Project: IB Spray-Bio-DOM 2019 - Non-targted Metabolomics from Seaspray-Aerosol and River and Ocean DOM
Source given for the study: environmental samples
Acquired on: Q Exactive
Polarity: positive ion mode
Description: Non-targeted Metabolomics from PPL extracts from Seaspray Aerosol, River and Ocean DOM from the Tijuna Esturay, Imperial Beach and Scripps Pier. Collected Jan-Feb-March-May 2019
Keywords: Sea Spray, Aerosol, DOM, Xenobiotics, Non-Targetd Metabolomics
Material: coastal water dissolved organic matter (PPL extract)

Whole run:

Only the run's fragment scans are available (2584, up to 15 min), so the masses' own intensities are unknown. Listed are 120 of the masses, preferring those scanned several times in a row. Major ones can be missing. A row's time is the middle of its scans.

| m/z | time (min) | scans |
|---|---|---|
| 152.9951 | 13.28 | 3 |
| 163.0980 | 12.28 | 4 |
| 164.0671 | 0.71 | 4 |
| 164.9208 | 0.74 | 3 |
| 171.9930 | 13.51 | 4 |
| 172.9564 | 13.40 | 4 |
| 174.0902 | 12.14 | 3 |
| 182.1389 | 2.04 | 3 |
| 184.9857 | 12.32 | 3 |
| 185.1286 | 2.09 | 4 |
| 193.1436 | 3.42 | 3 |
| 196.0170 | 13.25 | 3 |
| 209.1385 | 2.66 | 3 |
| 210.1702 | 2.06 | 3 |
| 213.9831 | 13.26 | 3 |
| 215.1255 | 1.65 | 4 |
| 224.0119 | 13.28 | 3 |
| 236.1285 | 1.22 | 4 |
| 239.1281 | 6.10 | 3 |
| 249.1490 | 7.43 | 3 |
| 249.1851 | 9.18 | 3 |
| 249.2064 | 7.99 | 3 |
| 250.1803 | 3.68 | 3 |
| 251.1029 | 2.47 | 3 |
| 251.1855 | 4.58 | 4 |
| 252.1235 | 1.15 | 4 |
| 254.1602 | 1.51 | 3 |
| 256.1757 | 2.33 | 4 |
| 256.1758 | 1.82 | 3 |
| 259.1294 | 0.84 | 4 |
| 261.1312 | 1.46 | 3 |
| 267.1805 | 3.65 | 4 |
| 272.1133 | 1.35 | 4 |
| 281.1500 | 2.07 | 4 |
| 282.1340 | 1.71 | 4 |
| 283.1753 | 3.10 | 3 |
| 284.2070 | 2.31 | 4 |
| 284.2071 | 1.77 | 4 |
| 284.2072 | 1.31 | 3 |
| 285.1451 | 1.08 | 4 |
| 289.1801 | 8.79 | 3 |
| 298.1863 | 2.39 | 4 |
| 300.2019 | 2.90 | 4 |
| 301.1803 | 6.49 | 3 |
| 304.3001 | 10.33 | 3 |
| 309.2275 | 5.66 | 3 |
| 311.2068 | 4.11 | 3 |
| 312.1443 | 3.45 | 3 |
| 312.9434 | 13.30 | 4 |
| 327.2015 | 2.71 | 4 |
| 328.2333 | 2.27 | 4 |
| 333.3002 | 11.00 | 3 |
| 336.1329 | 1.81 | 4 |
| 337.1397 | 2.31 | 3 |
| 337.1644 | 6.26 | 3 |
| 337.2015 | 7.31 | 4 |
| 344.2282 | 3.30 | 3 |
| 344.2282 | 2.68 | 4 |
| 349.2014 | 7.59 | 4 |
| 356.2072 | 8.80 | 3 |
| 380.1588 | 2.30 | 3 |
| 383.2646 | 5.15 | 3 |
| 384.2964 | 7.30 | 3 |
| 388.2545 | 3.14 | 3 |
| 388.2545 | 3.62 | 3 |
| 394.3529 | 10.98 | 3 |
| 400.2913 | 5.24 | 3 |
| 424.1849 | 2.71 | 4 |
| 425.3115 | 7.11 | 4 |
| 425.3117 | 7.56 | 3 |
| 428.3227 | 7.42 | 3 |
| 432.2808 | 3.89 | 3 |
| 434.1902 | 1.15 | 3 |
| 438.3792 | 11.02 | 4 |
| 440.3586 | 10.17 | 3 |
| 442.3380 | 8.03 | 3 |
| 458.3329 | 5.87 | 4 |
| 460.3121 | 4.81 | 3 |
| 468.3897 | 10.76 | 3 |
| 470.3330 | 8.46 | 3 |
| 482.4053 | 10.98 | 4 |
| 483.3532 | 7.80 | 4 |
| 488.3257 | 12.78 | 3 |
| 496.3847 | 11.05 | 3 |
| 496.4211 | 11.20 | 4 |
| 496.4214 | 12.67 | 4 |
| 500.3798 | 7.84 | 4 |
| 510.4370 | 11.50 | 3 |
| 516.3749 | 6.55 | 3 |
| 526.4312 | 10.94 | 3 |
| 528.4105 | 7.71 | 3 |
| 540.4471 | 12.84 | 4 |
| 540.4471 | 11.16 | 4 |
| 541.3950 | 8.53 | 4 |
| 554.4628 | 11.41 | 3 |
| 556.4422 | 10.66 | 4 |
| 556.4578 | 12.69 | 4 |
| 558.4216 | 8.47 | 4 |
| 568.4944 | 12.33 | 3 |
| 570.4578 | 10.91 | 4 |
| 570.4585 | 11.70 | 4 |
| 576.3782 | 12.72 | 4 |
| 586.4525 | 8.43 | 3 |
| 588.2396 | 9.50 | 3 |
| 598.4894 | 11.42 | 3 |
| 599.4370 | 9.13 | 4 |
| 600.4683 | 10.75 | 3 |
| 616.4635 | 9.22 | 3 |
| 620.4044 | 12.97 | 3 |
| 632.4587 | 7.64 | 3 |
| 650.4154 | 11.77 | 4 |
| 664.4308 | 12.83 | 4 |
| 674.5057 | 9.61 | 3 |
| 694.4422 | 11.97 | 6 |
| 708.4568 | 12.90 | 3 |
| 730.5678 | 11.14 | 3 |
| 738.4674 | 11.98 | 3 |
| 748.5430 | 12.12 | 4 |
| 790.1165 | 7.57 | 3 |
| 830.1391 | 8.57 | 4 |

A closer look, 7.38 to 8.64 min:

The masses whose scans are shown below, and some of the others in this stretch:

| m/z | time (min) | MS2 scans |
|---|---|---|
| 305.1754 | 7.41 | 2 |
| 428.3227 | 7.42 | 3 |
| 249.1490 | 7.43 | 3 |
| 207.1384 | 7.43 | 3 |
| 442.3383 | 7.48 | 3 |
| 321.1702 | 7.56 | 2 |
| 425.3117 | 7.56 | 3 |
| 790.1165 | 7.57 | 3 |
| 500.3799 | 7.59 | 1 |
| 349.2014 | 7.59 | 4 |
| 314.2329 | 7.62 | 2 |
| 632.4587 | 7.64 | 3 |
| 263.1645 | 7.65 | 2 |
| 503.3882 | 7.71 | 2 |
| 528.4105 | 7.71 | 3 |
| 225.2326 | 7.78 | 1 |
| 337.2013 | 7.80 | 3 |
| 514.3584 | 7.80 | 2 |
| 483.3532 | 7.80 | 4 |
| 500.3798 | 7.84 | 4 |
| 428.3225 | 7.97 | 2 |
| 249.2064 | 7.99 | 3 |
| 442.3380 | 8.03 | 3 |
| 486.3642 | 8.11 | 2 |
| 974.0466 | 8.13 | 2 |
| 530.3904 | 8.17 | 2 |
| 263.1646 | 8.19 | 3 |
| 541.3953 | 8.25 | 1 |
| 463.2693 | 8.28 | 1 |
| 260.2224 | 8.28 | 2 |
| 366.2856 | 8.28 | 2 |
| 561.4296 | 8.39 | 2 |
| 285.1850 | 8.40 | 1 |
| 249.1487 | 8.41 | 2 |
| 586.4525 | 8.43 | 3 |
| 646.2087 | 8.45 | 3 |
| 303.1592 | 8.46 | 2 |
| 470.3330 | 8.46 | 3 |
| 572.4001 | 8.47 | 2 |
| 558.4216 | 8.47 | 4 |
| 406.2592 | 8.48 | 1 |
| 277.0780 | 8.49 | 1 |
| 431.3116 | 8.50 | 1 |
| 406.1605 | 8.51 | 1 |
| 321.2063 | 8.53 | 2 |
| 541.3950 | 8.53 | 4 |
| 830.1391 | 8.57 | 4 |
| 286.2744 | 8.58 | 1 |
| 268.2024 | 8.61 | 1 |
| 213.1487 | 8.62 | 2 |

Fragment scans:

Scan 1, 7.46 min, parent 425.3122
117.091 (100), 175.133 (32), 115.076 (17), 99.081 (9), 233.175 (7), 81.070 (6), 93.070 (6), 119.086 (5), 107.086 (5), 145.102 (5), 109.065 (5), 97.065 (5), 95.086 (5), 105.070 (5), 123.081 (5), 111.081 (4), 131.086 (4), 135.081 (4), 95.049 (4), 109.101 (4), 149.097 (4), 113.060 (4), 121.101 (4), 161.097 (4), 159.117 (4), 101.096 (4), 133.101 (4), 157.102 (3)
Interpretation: Likely PPG (7), CC(O)COC(C)COC(C)COC(C)COC(C)COC(C)COC(C)CO or a close isomer (C21H44O8, [M+H]+).
Peaks: m/z 233.175 C12H25O4+; m/z 175.133 C9H19O3+; m/z 145.102 C11H13+; m/z 135.081 C9H11O+; m/z 131.086 C10H11+; m/z 123.081 C8H11O+; m/z 119.086 C9H11+; m/z 117.091 C6H13O2+; m/z 115.076 C6H11O2+; m/z 111.081 C7H11O+; m/z 109.065 C7H9O+; m/z 107.086 C8H11+; m/z 105.070 C8H9+; m/z 99.081 C6H11O+; m/z 97.065 C6H9O+; m/z 95.086 C7H11+; m/z 95.049 C6H7O+; m/z 93.070 C7H9+; m/z 81.070 C6H9+
Possible structures for C21H44O8 [M+H]+ (probability): PPG (7), CC(O)COC(C)COC(C)COC(C)COC(C)COC(C)COC(C)CO (0.33); OCCCOCCCOCCCOCCCOCCCOCCCOCCCO (0.05); CC(O)COCC(C)OCC(C)OCC(C)OCC(C)OCC(C)OCC(C)O (0.04); something else (0.58)

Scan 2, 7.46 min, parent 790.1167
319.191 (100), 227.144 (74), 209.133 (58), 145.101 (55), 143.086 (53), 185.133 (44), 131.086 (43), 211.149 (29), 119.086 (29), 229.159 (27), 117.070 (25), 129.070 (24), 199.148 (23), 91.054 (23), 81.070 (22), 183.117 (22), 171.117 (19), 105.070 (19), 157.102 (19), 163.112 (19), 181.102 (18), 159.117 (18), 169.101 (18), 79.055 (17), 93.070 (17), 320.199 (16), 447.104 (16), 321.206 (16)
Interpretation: Fragments with one fitting formula: 171.117 C13H15+, 169.101 C13H13+, 163.112 C11H15O+, 159.117 C12H15+, 157.102 C12H13+, 145.101 C11H13+, 143.086 C11H11+, 131.086 C10H11+, 129.070 C10H9+, 119.086 C9H11+, 117.070 C9H9+, 105.070 C8H9+, 93.070 C7H9+, 91.054 C7H7+, 81.070 C6H9+, 79.055 C6H7+. Often a marker: 91.054 (benzyl or tropylium); isomers are possible.

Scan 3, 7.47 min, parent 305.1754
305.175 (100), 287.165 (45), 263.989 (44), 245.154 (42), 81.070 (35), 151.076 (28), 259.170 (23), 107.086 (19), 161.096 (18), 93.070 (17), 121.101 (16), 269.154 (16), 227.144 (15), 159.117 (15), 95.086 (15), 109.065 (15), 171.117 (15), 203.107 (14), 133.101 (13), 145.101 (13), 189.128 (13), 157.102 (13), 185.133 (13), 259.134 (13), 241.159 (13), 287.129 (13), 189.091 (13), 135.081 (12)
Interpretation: Best ion formula, uncertain: C18H25O4+.
Peaks: m/z 305.175 precursor; m/z 287.165 C18H23O3+ (H2O lost); m/z 269.154 C18H21O2+ (2 H2O lost); m/z 259.170 C17H23O2+ (CH2O2 lost); m/z 259.134 C16H19O3+ (C2H6O lost); m/z 245.154 C16H21O2+ (C2H4O2 lost); m/z 241.159 C17H21O+ (CH2O2 + H2O lost); m/z 227.144 C16H19O+ (C2H6O3 lost); m/z 203.107 C13H15O2+; m/z 189.128 C13H17O+; m/z 189.091 C12H13O2+; m/z 185.133 C14H17+; m/z 171.117 C13H15+; m/z 161.096 C11H13O+; m/z 159.117 C12H15+; m/z 157.102 C12H13+; m/z 151.076 C9H11O2+; m/z 145.101 C11H13+; m/z 135.081 C9H11O+; m/z 133.101 C10H13+; m/z 121.101 C9H13+; m/z 109.065 C7H9O+; m/z 107.086 C8H11+; m/z 95.086 C7H11+; m/z 93.070 C7H9+; m/z 81.070 C6H9+

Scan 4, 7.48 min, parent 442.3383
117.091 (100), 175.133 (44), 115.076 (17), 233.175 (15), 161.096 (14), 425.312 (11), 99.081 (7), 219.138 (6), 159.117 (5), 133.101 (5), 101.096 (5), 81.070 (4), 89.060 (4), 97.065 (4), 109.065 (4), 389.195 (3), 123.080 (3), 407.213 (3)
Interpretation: [M+NH4]+ of C21H44O8; best candidate, uncertain: PPG (7), CC(O)COC(C)COC(C)COC(C)COC(C)COC(C)COC(C)CO.
Peaks: m/z 425.312 C21H45O8+ (NH3 lost); m/z 233.175 C12H25O4+; m/z 219.138 C14H19O2+; m/z 175.133 C9H19O3+; m/z 161.096 C11H13O+; m/z 159.117 C12H15+; m/z 133.101 C10H13+; m/z 117.091 C6H13O2+; m/z 115.076 C6H11O2+; m/z 101.096 C6H13O+; m/z 99.081 C6H11O+; m/z 81.070 C6H9+
Possible structures for C21H44O8 [M+NH4]+ (probability): PPG (7), CC(O)COC(C)COC(C)COC(C)COC(C)COC(C)COC(C)CO (0.64); CC(O)COCC(C)OCC(C)OCC(C)OCC(C)OCC(C)OCC(C)O (0.04); something else (0.32)

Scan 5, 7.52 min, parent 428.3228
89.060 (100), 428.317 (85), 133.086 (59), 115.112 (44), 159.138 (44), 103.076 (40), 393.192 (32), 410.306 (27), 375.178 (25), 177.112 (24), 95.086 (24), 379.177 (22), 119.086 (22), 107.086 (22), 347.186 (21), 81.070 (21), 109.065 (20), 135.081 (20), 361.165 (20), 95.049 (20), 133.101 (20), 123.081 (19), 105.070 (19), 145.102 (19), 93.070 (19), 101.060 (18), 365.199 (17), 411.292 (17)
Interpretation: Fragments with one fitting formula: 159.138 C9H19O2+, 145.102 C11H13+, 135.081 C9H11O+, 133.101 C10H13+, 133.086 C6H13O3+, 123.081 C8H11O+, 119.086 C9H11+, 115.112 C7H15O+, 109.065 C7H9O+, 107.086 C8H11+, 105.070 C8H9+, 103.076 C5H11O2+, 101.060 C5H9O2+, 95.086 C7H11+, 95.049 C6H7O+, 93.070 C7H9+, 89.060 C4H9O2+, 81.070 C6H9+. Often a marker: 133.086 (polyethylene glycol unit), 89.060 (polyethylene glycol unit); isomers are possible.

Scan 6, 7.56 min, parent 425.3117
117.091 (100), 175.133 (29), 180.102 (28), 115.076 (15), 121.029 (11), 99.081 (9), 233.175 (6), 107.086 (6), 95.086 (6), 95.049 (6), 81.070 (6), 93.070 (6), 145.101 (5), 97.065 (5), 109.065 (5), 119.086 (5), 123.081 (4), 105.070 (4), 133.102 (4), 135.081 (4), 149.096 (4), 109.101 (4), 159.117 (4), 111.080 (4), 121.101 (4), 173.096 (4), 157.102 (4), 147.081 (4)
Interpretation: Likely PPG (7), CC(O)COC(C)COC(C)COC(C)COC(C)COC(C)COC(C)CO or a close isomer (C21H44O8, [M+H]+). Class: Organooxygen compounds.
Peaks: m/z 233.175 C12H25O4+; m/z 175.133 C9H19O3+; m/z 149.096 C10H13O+; m/z 145.101 C11H13+; m/z 135.081 C9H11O+; m/z 133.102 C10H13+; m/z 123.081 C8H11O+; m/z 121.029 C7H5O2+; m/z 119.086 C9H11+; m/z 117.091 C6H13O2+; m/z 115.076 C6H11O2+; m/z 109.065 C7H9O+; m/z 107.086 C8H11+; m/z 105.070 C8H9+; m/z 99.081 C6H11O+; m/z 97.065 C6H9O+; m/z 95.086 C7H11+; m/z 95.049 C6H7O+; m/z 93.070 C7H9+; m/z 81.070 C6H9+
Possible structures for C21H44O8 [M+H]+ (probability): PPG (7), CC(O)COC(C)COC(C)COC(C)COC(C)COC(C)COC(C)CO (0.29); CC(O)COCC(C)OCC(C)OCC(C)OCC(C)OCC(C)OCC(C)O (0.05); OCCCOCCCOCCCOCCCOCCCOCCCOCCCO (0.04); something else (0.62)

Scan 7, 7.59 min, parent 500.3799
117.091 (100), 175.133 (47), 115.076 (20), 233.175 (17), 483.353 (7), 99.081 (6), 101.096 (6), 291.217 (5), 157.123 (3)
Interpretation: [M+NH4]+ of C24H50O9, probably PPG (8), CC(O)COC(C)COC(C)COC(C)COC(C)COC(C)COC(C)COC(C)CO.
Peaks: m/z 483.353 C24H51O9+ (NH3 lost); m/z 233.175 C12H25O4+; m/z 175.133 C9H19O3+; m/z 117.091 C6H13O2+; m/z 115.076 C6H11O2+; m/z 101.096 C6H13O+; m/z 99.081 C6H11O+
Possible structures for C24H50O9 [M+NH4]+ (probability): PPG (8), CC(O)COC(C)COC(C)COC(C)COC(C)COC(C)COC(C)COC(C)CO (0.77); OCCCOCCCOCCCOCCCOCCCOCCCOCCCOCCCO (0.05); CC(O)COC(C)COC(C)COC(C)COCC(C)OCC(C)OCC(C)OCC(C)O (0.04); something else (0.14)

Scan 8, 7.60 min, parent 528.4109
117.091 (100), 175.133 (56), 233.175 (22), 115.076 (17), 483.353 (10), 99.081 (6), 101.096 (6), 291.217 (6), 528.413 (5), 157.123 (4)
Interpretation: Likely formula C26H54O9 ([M+NH4]+, ion C26H58NO9+).
Peaks: m/z 528.413 precursor; m/z 483.353 C24H51O9+ (C2H7N lost); m/z 233.175 C12H25O4+; m/z 175.133 C9H19O3+; m/z 117.091 C6H13O2+; m/z 115.076 C6H11O2+; m/z 101.096 C6H13O+; m/z 99.081 C6H11O+
Possible structures for C26H54O9 [M+NH4]+ (probability): CCOCC(C)OCC(C)OCC(C)OCC(C)OCC(C)OCC(C)OCC(C)OCC(C)O (0.24); CCOC(C)COC(C)COC(C)COC(C)COC(C)COC(C)COC(C)COC(C)CO (0.15); something else (0.61)

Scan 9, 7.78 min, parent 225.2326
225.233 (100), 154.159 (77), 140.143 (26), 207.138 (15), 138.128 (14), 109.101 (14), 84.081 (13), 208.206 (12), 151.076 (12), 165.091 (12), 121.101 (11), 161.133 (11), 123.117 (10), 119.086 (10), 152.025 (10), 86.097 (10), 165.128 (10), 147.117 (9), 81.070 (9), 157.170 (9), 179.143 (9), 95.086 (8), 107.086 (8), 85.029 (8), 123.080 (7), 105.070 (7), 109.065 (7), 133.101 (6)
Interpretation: Likely formula C14H28N2 ([M+H]+, ion C14H29N2+).
Peaks: m/z 225.233 precursor; m/z 208.206 C14H26N+ (NH3 lost); m/z 157.170 C9H21N2+ (C5H8 lost); m/z 154.159 C10H20N+ (C4H9N lost); m/z 140.143 C9H18N+ (C5H11N lost); m/z 138.128 C9H16N+ (C5H13N lost); m/z 123.117 C9H15+; m/z 121.101 C9H13+; m/z 119.086 C9H11+; m/z 109.101 C8H13+; m/z 107.086 C8H11+; m/z 105.070 C8H9+; m/z 95.086 C7H11+; m/z 86.097 C5H12N+; m/z 84.081 C5H10N+; m/z 81.070 C6H9+

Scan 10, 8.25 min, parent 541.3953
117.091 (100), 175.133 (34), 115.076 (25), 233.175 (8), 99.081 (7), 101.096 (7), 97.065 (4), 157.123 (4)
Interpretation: [M+H]+ of C27H56O10; best candidate, uncertain: PPG (9), CC(O)COC(C)COC(C)COC(C)COC(C)COC(C)COC(C)COC(C)COC(C)CO.
Peaks: m/z 233.175 C12H25O4+; m/z 175.133 C9H19O3+; m/z 117.091 C6H13O2+; m/z 115.076 C6H11O2+; m/z 101.096 C6H13O+; m/z 99.081 C6H11O+; m/z 97.065 C6H9O+
Possible structures for C27H56O10 [M+H]+ (probability): PPG (9), CC(O)COC(C)COC(C)COC(C)COC(C)COC(C)COC(C)COC(C)COC(C)CO (0.67); something else (0.33)

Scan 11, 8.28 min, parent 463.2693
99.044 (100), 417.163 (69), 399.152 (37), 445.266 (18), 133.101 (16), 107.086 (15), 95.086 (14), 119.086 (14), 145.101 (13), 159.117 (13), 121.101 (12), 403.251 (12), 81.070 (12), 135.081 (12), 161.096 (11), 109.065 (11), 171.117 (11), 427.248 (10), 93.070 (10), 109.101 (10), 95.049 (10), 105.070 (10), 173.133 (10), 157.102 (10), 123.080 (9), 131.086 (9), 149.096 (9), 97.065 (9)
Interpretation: Best ion formula, uncertain: C26H39O7+.
Peaks: m/z 427.248 C26H35O5+ (2 H2O lost); m/z 173.133 C13H17+; m/z 171.117 C13H15+; m/z 161.096 C11H13O+; m/z 159.117 C12H15+; m/z 157.102 C12H13+; m/z 149.096 C10H13O+; m/z 145.101 C11H13+; m/z 135.081 C9H11O+; m/z 133.101 C10H13+; m/z 131.086 C10H11+; m/z 123.080 C8H11O+; m/z 121.101 C9H13+; m/z 119.086 C9H11+; m/z 109.101 C8H13+; m/z 109.065 C7H9O+; m/z 107.086 C8H11+; m/z 105.070 C8H9+; m/z 99.044 C5H7O2+; m/z 97.065 C6H9O+; m/z 95.086 C7H11+; m/z 95.049 C6H7O+; m/z 93.070 C7H9+; m/z 81.070 C6H9+

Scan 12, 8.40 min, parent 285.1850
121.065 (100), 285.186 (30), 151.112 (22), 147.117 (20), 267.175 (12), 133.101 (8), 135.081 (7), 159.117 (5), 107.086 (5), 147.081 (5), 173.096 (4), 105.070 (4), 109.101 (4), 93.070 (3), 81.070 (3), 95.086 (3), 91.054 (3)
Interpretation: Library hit: Androsta-1,4-Dien-3,17-Dione; C19H24O2; [M+H]+; CC12C=CC(=O)C=C1CCC1C2CCC2(C)C(=O)CCC12.
Peaks: m/z 285.186 precursor; m/z 267.175 C19H23O+ (H2O lost); m/z 173.096 C12H13O+; m/z 159.117 C12H15+; m/z 151.112 C10H15O+; m/z 147.117 C11H15+; m/z 147.081 C10H11O+; m/z 135.081 C9H11O+; m/z 133.101 C10H13+; m/z 121.065 C8H9O+; m/z 109.101 C8H13+; m/z 107.086 C8H11+; m/z 105.070 C8H9+; m/z 95.086 C7H11+; m/z 93.070 C7H9+; m/z 91.054 C7H7+; m/z 81.070 C6H9+

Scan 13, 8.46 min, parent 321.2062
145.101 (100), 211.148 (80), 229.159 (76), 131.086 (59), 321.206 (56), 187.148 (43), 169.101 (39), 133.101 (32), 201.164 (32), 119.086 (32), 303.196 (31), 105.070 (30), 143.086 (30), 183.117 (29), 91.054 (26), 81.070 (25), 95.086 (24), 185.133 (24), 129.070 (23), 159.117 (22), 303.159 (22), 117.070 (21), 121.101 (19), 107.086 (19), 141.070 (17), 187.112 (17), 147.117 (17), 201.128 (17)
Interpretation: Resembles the [M+H]+ spectrum of Verrucarol (CC1=CC2OC3CC(O)C(C)(C2(CO)CC1)C31CO1, m/z 267.1591); the precursor differs by +C4H6. 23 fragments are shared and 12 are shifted. That gives C19H28O4 ([M+H]+). The scaffold is a hypothesis.
Peaks: m/z 321.206 precursor; m/z 303.196 C19H27O3+ (H2O lost); m/z 229.159 C16H21O+ (C3H8O3 lost); m/z 211.148 C16H19+; m/z 201.164 C15H21+; m/z 201.128 C14H17O+; m/z 187.148 C14H19+; m/z 187.112 C13H15O+; m/z 185.133 C14H17+; m/z 169.101 C13H13+; m/z 159.117 C12H15+; m/z 147.117 C11H15+; m/z 145.101 C11H13+; m/z 143.086 C11H11+; m/z 133.101 C10H13+; m/z 131.086 C10H11+; m/z 129.070 C10H9+; m/z 121.101 C9H13+; m/z 119.086 C9H11+; m/z 107.086 C8H11+; m/z 105.070 C8H9+; m/z 95.086 C7H11+; m/z 91.054 C7H7+; m/z 81.070 C6H9+

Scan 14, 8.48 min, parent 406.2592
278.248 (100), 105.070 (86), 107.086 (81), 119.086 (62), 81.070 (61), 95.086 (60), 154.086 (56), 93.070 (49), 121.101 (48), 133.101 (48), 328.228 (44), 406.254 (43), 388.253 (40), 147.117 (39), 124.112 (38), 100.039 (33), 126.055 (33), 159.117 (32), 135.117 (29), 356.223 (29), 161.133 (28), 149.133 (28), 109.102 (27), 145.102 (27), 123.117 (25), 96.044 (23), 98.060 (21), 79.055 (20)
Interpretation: Likely formula C23H35NO5 ([M+H]+, ion C23H36NO5+).
Peaks: m/z 356.223 C22H30NO3+; m/z 328.228 C21H30NO2+ (C2H6O3 lost); m/z 278.248 C18H32NO+; m/z 161.133 C12H17+; m/z 159.117 C12H15+; m/z 154.086 C8H12NO2+; m/z 149.133 C11H17+; m/z 147.117 C11H15+; m/z 145.102 C11H13+; m/z 135.117 C10H15+; m/z 133.101 C10H13+; m/z 126.055 C6H8NO2+; m/z 124.112 C8H14N+; m/z 123.117 C9H15+; m/z 121.101 C9H13+; m/z 119.086 C9H11+; m/z 109.102 C8H13+; m/z 107.086 C8H11+; m/z 105.070 C8H9+; m/z 100.039 C4H6NO2+; m/z 98.060 C5H8NO+; m/z 96.044 C5H6NO+; m/z 95.086 C7H11+; m/z 93.070 C7H9+; m/z 81.070 C6H9+; m/z 79.055 C6H7+

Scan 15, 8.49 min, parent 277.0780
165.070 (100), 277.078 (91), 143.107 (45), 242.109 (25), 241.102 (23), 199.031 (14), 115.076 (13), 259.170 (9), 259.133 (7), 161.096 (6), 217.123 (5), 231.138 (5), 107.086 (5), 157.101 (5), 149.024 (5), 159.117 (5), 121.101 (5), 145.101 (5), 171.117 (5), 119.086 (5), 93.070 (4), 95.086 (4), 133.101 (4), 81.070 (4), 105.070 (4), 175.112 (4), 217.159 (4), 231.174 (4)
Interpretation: The ion is C19H14Cl+.
Peaks: m/z 277.078 precursor; m/z 242.109 C19H14+•; m/z 241.102 C19H13+ (HCl lost); m/z 199.031 C13H8Cl+ (C6H6 lost); m/z 165.070 C13H9+; m/z 93.070 C7H9+

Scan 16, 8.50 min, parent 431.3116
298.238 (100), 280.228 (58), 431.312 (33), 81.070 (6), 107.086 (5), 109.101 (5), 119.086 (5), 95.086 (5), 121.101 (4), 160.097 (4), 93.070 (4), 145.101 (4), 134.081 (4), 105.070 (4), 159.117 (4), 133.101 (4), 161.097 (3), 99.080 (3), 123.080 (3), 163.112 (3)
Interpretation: Likely formula C22H42N2O6 ([M+H]+, ion C22H43N2O6+).
Peaks: m/z 431.312 precursor; m/z 298.238 C17H32NO3+; m/z 280.228 C17H30NO2+; m/z 160.097 C7H14NO3+; m/z 121.101 C9H13+; m/z 119.086 C9H11+; m/z 109.101 C8H13+; m/z 107.086 C8H11+; m/z 95.086 C7H11+; m/z 93.070 C7H9+; m/z 81.070 C6H9+
Possible structures for C22H42N2O6 [M+H]+ (probability): O=C(O)CCCCCCCCCCCCCC(=O)NCCN(CCO)CCC(=O)O (in silico) (0.09); CCCCCCCCCCC(CCC(=O)O)C(=O)NCCN(CCO)CCC(=O)O (0.07); something else (0.84)

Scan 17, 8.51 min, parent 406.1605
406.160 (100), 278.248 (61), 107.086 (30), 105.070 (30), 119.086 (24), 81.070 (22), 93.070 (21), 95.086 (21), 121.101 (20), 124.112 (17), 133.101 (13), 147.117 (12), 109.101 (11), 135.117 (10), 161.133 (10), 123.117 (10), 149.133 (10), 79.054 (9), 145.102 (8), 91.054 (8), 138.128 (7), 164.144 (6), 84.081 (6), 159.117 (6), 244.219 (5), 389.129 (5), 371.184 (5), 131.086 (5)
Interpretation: Fragments with one fitting formula: 164.144 C11H18N+, 161.133 C12H17+, 159.117 C12H15+, 149.133 C11H17+, 147.117 C11H15+, 145.102 C11H13+, 138.128 C9H16N+, 135.117 C10H15+, 133.101 C10H13+, 131.086 C10H11+, 124.112 C8H14N+, 123.117 C9H15+, 121.101 C9H13+, 119.086 C9H11+, 109.101 C8H13+, 107.086 C8H11+, 105.070 C8H9+, 95.086 C7H11+, 93.070 C7H9+, 91.054 C7H7+, 84.081 C5H10N+, 81.070 C6H9+, 79.054 C6H7+.

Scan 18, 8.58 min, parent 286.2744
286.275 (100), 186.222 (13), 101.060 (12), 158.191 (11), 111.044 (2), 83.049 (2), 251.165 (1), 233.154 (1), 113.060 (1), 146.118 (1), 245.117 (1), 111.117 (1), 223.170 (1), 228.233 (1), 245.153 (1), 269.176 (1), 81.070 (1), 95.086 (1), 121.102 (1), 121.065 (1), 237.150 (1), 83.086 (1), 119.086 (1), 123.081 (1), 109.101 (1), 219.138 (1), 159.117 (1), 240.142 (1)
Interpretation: Likely formula C17H36NO2 ([M]+, ion C17H36NO2+).
Peaks: m/z 286.275 precursor; m/z 228.233 C14H30NO+ (C3H6O lost); m/z 186.222 C12H28N+; m/z 158.191 C10H24N+; m/z 146.118 C7H16NO2+; m/z 123.081 C8H11O+; m/z 121.102 C9H13+; m/z 119.086 C9H11+; m/z 113.060 C6H9O2+; m/z 111.117 C8H15+; m/z 109.101 C8H13+; m/z 101.060 C5H9O2+; m/z 95.086 C7H11+; m/z 83.086 C6H11+; m/z 83.049 C5H7O+; m/z 81.070 C6H9+
Possible structures for C17H36NO2 [M]+ (probability): CCCCCCCCCC[N+](C)(C)CCCCC(=O)O (in silico) (0.19); something else (0.81)

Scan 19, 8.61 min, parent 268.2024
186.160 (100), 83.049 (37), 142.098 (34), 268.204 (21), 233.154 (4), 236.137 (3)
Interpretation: Best ion formula, uncertain: C14H26N3O2+.
Peaks: m/z 268.204 precursor; m/z 186.160 C9H20N3O+ (C5H6O lost); m/z 142.098 C6H12N3O+; m/z 83.049 C5H7O+

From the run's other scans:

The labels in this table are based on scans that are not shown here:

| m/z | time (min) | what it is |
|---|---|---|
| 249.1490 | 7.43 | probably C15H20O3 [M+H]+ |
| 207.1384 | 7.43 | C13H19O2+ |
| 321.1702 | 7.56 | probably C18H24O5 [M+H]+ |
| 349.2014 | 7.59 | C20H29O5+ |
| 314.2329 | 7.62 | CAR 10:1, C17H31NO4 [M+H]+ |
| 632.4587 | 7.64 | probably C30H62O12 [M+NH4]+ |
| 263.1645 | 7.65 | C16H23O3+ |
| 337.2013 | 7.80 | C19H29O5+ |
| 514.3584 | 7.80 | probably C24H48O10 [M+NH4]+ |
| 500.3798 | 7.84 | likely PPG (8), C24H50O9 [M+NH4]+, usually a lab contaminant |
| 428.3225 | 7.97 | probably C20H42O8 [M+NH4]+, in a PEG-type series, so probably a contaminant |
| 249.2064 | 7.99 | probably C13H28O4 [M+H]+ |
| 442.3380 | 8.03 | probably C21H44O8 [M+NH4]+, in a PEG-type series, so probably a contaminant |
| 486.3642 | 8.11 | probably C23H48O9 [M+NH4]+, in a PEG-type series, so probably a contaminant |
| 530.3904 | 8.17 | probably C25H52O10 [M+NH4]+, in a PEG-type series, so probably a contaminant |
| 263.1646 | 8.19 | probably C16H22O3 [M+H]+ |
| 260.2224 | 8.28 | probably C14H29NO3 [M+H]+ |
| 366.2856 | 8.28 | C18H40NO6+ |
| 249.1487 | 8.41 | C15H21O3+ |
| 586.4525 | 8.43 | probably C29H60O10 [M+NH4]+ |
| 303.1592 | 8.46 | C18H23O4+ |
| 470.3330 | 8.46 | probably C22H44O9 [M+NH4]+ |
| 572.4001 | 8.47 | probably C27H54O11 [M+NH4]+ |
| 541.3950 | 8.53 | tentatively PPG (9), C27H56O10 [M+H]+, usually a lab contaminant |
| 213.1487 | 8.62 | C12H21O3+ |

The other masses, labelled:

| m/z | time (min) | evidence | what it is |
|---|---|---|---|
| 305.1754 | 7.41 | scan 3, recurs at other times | tentatively C18H25O4+ (perhaps background, or a peak's tail) |
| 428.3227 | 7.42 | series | likely a PEG-type polymer or detergent, one of a series 44.026 Da apart in neutral mass |
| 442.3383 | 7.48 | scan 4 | tentatively PPG (7), C21H44O8 [M+NH4]+, usually a lab contaminant |
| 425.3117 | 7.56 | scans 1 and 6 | likely PPG (7) or an isomer, C21H44O8 [M+H]+, usually a lab contaminant |
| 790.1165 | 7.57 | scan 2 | unassigned |
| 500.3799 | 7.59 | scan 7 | likely PPG (8), C24H50O9 [M+NH4]+, usually a lab contaminant |
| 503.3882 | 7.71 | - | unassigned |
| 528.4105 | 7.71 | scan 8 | probably C26H54O9 [M+NH4]+ |
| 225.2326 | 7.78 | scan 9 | probably C14H28N2 [M+H]+ |
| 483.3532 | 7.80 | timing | probably [M+H]+ of the molecule that gives 500.3798 (likely PPG (8)), usually a lab contaminant |
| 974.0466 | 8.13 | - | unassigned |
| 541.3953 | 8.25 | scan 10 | tentatively PPG (9), C27H56O10 [M+H]+, usually a lab contaminant |
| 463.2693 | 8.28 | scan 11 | tentatively C26H39O7+ |
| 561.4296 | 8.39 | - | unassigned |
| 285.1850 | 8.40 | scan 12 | putatively Androsta-1,4-Dien-3,17-Dione, C19H24O2 [M+H]+ |
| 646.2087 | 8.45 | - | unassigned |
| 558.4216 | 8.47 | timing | probably [M+NH4]+ of the molecule that gives 541.3950 (tentatively PPG (9)), usually a lab contaminant |
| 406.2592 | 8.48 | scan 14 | probably C23H35NO5 [M+H]+ |
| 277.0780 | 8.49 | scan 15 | C19H14Cl+ |
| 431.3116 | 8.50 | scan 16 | probably C22H42N2O6 [M+H]+ |
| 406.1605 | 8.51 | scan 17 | unassigned |
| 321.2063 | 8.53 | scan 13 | probably C19H28O4 [M+H]+ |
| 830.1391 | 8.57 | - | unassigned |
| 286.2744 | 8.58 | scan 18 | probably C17H36NO2 [M]+ |
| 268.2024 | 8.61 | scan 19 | tentatively C14H26N3O2+ |

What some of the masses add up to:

- At 7.84 min, 2 masses probably come from one molecule, likely PPG (8) (C24H50O9), usually a lab contaminant: 500.3798 [M+NH4]+ and 483.3532 [M+H]+.
- At 8.53 min, 2 masses probably come from one molecule, tentatively PPG (9) (C27H56O10), usually a lab contaminant: 541.3950 [M+H]+ and 558.4216 [M+NH4]+.